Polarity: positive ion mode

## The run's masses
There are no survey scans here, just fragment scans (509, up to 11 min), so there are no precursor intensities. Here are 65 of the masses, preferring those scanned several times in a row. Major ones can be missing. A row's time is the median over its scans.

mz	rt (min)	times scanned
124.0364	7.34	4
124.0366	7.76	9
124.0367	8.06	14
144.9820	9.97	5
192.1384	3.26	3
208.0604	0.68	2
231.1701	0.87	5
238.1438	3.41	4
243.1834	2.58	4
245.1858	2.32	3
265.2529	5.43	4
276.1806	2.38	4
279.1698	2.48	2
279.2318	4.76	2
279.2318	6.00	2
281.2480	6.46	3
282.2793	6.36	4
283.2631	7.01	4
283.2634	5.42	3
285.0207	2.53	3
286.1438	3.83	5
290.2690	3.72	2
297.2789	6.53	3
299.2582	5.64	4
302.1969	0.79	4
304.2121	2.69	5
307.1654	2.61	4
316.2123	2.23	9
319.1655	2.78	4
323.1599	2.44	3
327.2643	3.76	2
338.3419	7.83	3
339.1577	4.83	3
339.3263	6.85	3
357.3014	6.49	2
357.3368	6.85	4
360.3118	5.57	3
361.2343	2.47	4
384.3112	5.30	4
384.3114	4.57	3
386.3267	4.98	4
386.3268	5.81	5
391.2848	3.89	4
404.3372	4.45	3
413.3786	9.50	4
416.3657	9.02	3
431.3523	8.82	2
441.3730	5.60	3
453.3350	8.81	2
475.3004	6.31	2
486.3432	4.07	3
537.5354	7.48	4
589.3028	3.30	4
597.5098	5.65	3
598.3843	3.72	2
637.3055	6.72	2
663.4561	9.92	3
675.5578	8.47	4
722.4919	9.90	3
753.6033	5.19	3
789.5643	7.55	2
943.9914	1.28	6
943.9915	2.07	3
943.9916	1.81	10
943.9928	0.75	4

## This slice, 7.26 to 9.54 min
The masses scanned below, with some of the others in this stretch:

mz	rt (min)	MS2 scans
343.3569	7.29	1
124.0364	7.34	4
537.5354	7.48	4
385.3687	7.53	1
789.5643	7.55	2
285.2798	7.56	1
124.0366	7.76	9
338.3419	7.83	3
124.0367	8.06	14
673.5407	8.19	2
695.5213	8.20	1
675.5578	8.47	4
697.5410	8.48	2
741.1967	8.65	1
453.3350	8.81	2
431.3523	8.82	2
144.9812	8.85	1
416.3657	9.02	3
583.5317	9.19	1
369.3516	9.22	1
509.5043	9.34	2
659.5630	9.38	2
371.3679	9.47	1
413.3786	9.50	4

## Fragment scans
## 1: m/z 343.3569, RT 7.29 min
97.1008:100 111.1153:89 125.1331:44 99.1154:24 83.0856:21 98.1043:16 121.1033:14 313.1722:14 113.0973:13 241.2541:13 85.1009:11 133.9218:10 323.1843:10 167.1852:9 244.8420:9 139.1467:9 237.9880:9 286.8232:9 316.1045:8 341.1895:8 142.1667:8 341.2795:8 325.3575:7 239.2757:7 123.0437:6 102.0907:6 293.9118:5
Ion formula C22H47O2+; adduct and structure open. A better scan would help confirm this.

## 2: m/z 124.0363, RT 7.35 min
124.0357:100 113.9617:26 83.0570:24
Best ion formula, uncertain: C4H7NNaO2+. A better scan would help confirm this.

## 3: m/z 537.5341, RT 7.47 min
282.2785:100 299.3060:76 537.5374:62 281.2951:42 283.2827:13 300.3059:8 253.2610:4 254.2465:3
Tentatively N-[2-(hexadecanoylamino)ethyl]hexadecanamide, CCCCCCCCCCCCCCCC(=O)NCCNC(=O)CCCCCCCCCCCCCCC or a related isomer (C34H68N2O2, [M+H]+). Estimated probability 0.65.
Assigned peaks:
m/z 537.5374 C34H69N2O2+ precursor
m/z 299.3060 C18H39N2O+
m/z 282.2785 C18H36NO+
m/z 281.2951 C18H37N2+

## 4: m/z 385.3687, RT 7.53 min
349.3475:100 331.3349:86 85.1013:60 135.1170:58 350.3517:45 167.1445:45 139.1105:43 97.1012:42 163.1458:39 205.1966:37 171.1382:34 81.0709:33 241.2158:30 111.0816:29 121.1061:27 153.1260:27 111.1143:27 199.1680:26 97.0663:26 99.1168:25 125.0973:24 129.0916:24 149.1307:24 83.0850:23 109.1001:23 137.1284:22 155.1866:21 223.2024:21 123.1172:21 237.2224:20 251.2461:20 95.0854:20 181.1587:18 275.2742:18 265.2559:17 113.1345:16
Best ion formula, uncertain: C24H49O3+. A better scan would help confirm this. Estimated probability 0.70.
Assigned peaks:
m/z 349.3475 C24H45O+
m/z 331.3349 C24H43+
m/z 241.2158 C15H29O2+
m/z 199.1680 C12H23O2+
m/z 181.1587 C12H21O+
m/z 171.1382 C10H19O2+
m/z 135.1170 C10H15+
m/z 129.0916 C7H13O2+
m/z 123.1172 C9H15+
m/z 109.1001 C8H13+
m/z 99.1168 C7H15+
m/z 97.1012 C7H13+
m/z 95.0854 C7H11+
m/z 85.1013 C6H13+
m/z 83.0850 C6H11+
Chance of each structure for C24H48O3 [M+H]+:
24-hydroxytetracosanoate, O=C(O)CCCCCCCCCCCCCCCCCCCCCCCO: 0.10
other: 0.90

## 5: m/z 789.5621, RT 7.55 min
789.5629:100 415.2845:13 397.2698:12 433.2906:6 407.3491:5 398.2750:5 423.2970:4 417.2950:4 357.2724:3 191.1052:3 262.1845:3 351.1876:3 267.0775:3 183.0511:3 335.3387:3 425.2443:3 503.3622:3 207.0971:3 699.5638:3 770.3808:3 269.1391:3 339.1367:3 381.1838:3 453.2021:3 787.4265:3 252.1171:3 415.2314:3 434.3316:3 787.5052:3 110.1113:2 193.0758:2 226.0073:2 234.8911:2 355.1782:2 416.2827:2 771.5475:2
Best ion formula, uncertain: C48H78NaO7+. A better scan would help confirm this. Estimated probability 0.69.
Assigned peaks:
m/z 789.5629 C48H78NaO7+ precursor
m/z 771.5475 C48H76NaO6+
m/z 699.5638 C46H76NaO3+
m/z 417.2950 C24H42NaO4+
m/z 415.2845 C26H39O4+
m/z 397.2698 C24H38NaO3+
m/z 269.1391 C14H21O5+
m/z 226.0073 C7H7NaO7+•

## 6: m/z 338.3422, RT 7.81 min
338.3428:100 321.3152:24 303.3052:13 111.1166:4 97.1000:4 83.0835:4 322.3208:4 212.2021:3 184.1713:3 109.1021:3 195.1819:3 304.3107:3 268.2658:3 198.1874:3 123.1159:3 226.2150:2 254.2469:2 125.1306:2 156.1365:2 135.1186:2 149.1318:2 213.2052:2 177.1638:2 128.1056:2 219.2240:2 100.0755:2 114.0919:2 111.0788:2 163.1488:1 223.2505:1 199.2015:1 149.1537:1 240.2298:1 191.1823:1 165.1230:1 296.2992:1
Ion C22H44NO+, likely [M+H]+ of C22H43NO; structure open. Estimated probability 0.95. Class: Fatty Acyls.
Assigned peaks:
m/z 338.3428 C22H44NO+ precursor
m/z 321.3152 C22H41O+
m/z 303.3052 C22H39+
m/z 254.2469 C16H32NO+
m/z 226.2150 C14H28NO+
m/z 212.2021 C13H26NO+
m/z 177.1638 C13H21+
m/z 163.1488 C12H19+
m/z 149.1318 C11H17+
m/z 123.1159 C9H15+
m/z 114.0919 C6H12NO+
m/z 111.1166 C8H15+
m/z 109.1021 C8H13+
m/z 100.0755 C5H10NO+
m/z 97.1000 C7H13+

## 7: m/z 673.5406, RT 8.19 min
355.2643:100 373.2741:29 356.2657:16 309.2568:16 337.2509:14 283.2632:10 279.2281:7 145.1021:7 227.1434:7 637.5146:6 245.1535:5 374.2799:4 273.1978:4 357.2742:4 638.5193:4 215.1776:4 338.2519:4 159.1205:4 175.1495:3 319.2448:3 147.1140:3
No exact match. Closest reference: *OC1CCC2(C)C(C1)CC(O)C1C2CC(O)C2(C)C(C(C)CCC(=O)O)CCC12 with * = one 17:1 acyl chain ([M+H]+ 659.5245), shifted by +14.0157 (+CH2). Likely C42H72O6, observed as [M+H]+. The link is tentative.
Assigned peaks:
m/z 373.2741 C24H37O3+
m/z 355.2643 C24H35O2+
m/z 337.2509 C24H33O+
m/z 245.1535 C16H21O2+
m/z 227.1434 C16H19O+
m/z 145.1021 C11H13+

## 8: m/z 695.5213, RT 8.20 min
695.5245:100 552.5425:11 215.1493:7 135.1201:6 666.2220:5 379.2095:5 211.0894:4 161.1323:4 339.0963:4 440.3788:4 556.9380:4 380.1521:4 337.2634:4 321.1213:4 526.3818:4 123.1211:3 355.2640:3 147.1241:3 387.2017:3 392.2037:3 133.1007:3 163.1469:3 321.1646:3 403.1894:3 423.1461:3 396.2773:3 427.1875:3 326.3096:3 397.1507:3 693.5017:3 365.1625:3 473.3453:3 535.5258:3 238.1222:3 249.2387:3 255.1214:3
Elutes with scan 7, and together they fit one molecule, C42H72O6, as [M+H]+ there and [M+Na]+ here. That would make the ion C42H72NaO6+.

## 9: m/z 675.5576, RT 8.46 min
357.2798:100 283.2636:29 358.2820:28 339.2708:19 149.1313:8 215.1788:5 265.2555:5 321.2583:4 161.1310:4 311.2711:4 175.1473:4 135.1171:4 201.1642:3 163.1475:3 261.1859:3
Ion formula C42H75O6+; adduct and structure open. Estimated probability 0.90. Class: Steroids and steroid derivatives.
Assigned peaks:
m/z 357.2798 C24H37O2+
m/z 321.2583 C24H33+
m/z 283.2636 C18H35O2+
m/z 215.1788 C16H23+
m/z 149.1313 C11H17+

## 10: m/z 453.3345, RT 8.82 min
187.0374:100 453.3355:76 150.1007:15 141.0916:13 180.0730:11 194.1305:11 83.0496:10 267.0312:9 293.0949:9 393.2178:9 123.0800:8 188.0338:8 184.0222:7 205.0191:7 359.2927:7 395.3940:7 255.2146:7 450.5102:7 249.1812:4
Ion formula C28H46NaO3+; adduct and structure open. This ion alone may not settle the call. Estimated probability 0.92.
Assigned peaks:
m/z 453.3355 C28H46NaO3+ precursor
m/z 249.1812 C14H26NaO2+
m/z 194.1305 C12H18O2+•
m/z 187.0374 C9H8NaO3+
m/z 141.0916 C8H13O2+
m/z 123.0800 C8H11O+
m/z 83.0496 C5H7O+

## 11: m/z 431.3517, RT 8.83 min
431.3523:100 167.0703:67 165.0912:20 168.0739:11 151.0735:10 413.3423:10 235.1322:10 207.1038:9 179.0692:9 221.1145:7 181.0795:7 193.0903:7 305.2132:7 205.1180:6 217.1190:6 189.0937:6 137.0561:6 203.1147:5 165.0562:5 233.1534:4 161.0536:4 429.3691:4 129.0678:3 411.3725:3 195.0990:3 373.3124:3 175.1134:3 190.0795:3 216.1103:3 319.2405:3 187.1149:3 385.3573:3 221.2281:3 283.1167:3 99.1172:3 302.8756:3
Ion formula C28H47O3+; adduct and structure open. Estimated probability 0.93.
Assigned peaks:
m/z 431.3523 C28H47O3+ precursor
m/z 413.3423 C28H45O2+
m/z 235.1322 C14H19O3+
m/z 233.1534 C15H21O2+
m/z 179.0692 C10H11O3+
m/z 167.0703 C9H11O3+
m/z 165.0912 C10H13O2+
m/z 99.1172 C7H15+

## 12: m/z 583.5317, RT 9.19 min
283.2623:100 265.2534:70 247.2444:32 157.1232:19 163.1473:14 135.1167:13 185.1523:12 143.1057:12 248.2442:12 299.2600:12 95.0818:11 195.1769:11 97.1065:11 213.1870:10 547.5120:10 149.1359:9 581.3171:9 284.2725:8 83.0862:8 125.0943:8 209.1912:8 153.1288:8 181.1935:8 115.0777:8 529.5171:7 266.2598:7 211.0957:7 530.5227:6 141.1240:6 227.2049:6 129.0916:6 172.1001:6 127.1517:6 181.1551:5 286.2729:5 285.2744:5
Ion C36H71O5+, likely [M+H]+ of C36H70O5; structure open. Estimated probability 0.93. Class: Fatty Acyls.
Assigned peaks:
m/z 529.5171 C33H69O4+
m/z 283.2623 C18H35O2+
m/z 265.2534 C18H33O+
m/z 209.1912 C14H25O+
m/z 185.1523 C11H21O2+
m/z 163.1473 C12H19+
m/z 157.1232 C9H17O2+
m/z 143.1057 C8H15O2+
m/z 135.1167 C10H15+
m/z 129.0916 C7H13O2+
m/z 83.0862 C6H11+
Chance of each structure for C36H70O5 [M+H]+:
12-(12-hydroxyoctadecanoyloxy)octadecanoic acid, CCCCCCC(O)CCCCCCCCCCC(=O)OC(CCCCCC)CCCCCCCCCCC(=O)O: 0.13
12-(7-hydroxyoctadecanoyloxy)octadecanoic acid, CCCCCCCCCCCC(O)CCCCCC(=O)OC(CCCCCC)CCCCCCCCCCC(=O)O: 0.06
other: 0.81

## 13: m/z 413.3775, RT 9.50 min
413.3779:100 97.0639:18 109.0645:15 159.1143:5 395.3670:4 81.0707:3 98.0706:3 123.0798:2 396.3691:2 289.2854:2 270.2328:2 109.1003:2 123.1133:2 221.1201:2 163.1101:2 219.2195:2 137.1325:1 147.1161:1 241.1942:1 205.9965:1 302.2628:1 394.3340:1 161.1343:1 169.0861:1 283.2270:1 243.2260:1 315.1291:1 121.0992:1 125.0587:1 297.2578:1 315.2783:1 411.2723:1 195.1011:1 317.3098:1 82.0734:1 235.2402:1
Ion formula C29H49O+; adduct and structure open. Estimated probability 0.98. Class: Steroids and steroid derivatives.
Assigned peaks:
m/z 413.3779 C29H49O+ precursor
m/z 395.3670 C29H47+
m/z 297.2578 C22H33+
m/z 270.2328 C20H30+•
m/z 241.1942 C18H25+
m/z 235.2402 C17H31+
m/z 147.1161 C11H15+
m/z 137.1325 C10H17+
m/z 123.0798 C8H11O+
m/z 109.1003 C8H13+
m/z 109.0645 C7H9O+
m/z 97.0639 C6H9O+
m/z 81.0707 C6H9+
Chance of each structure for C29H48O [M+H]+:
CCC1CC2=CC(=O)CCC2(C)C2CCC3(C)C(C(C)CCCC(C)C)CCC3C12: 0.14
CC(C)C(C)CCC(C)C1CCC2C3C(C)CC4=CC(=O)CCC4(C)C3CCC12C: 0.06
CC(C)CCCC(C)C1CCC2C3C(CCC12C)C1(C)CCC(=O)C=C1CC3(C)C: 0.06
CC(C)C(C)CCCC(C)C1CCC2C3CCC4=CC(=O)CCC4(C)C3CCC12C (in silico): 0.03
other: 0.71

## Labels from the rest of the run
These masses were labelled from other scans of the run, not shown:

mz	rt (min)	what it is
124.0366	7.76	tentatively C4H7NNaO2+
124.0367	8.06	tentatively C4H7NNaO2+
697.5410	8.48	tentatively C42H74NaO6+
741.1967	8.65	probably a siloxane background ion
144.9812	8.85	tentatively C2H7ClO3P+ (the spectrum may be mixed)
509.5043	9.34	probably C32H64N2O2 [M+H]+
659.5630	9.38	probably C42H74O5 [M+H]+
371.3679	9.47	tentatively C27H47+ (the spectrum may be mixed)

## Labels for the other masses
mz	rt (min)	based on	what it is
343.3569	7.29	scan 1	probably C22H47O2+
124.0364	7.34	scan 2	tentatively C4H7NNaO2+
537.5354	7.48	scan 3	tentatively N-[2-(hexadecanoylamino)ethyl]hexadecanamide or an isomer, C34H68N2O2 [M+H]+, usually a lab contaminant
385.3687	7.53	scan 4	tentatively C24H49O3+
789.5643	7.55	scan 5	tentatively C48H78NaO7+
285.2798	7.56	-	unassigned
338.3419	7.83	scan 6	probably C22H43NO [M+H]+
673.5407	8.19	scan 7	probably C42H72O6 [M+H]+
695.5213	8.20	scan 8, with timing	probably [M+Na]+ of the molecule that gives 673.5407 (C42H72O6)
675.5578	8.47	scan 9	C42H75O6+
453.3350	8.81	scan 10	probably C28H46NaO3+
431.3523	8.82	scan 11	C28H47O3+
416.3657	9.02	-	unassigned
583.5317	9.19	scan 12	probably C36H70O5 [M+H]+
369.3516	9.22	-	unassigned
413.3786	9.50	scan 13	C29H49O+

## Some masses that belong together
- At 8.19 min, 2 masses probably come from one molecule, C42H72O6: 673.5407 [M+H]+ and 695.5213 [M+Na]+.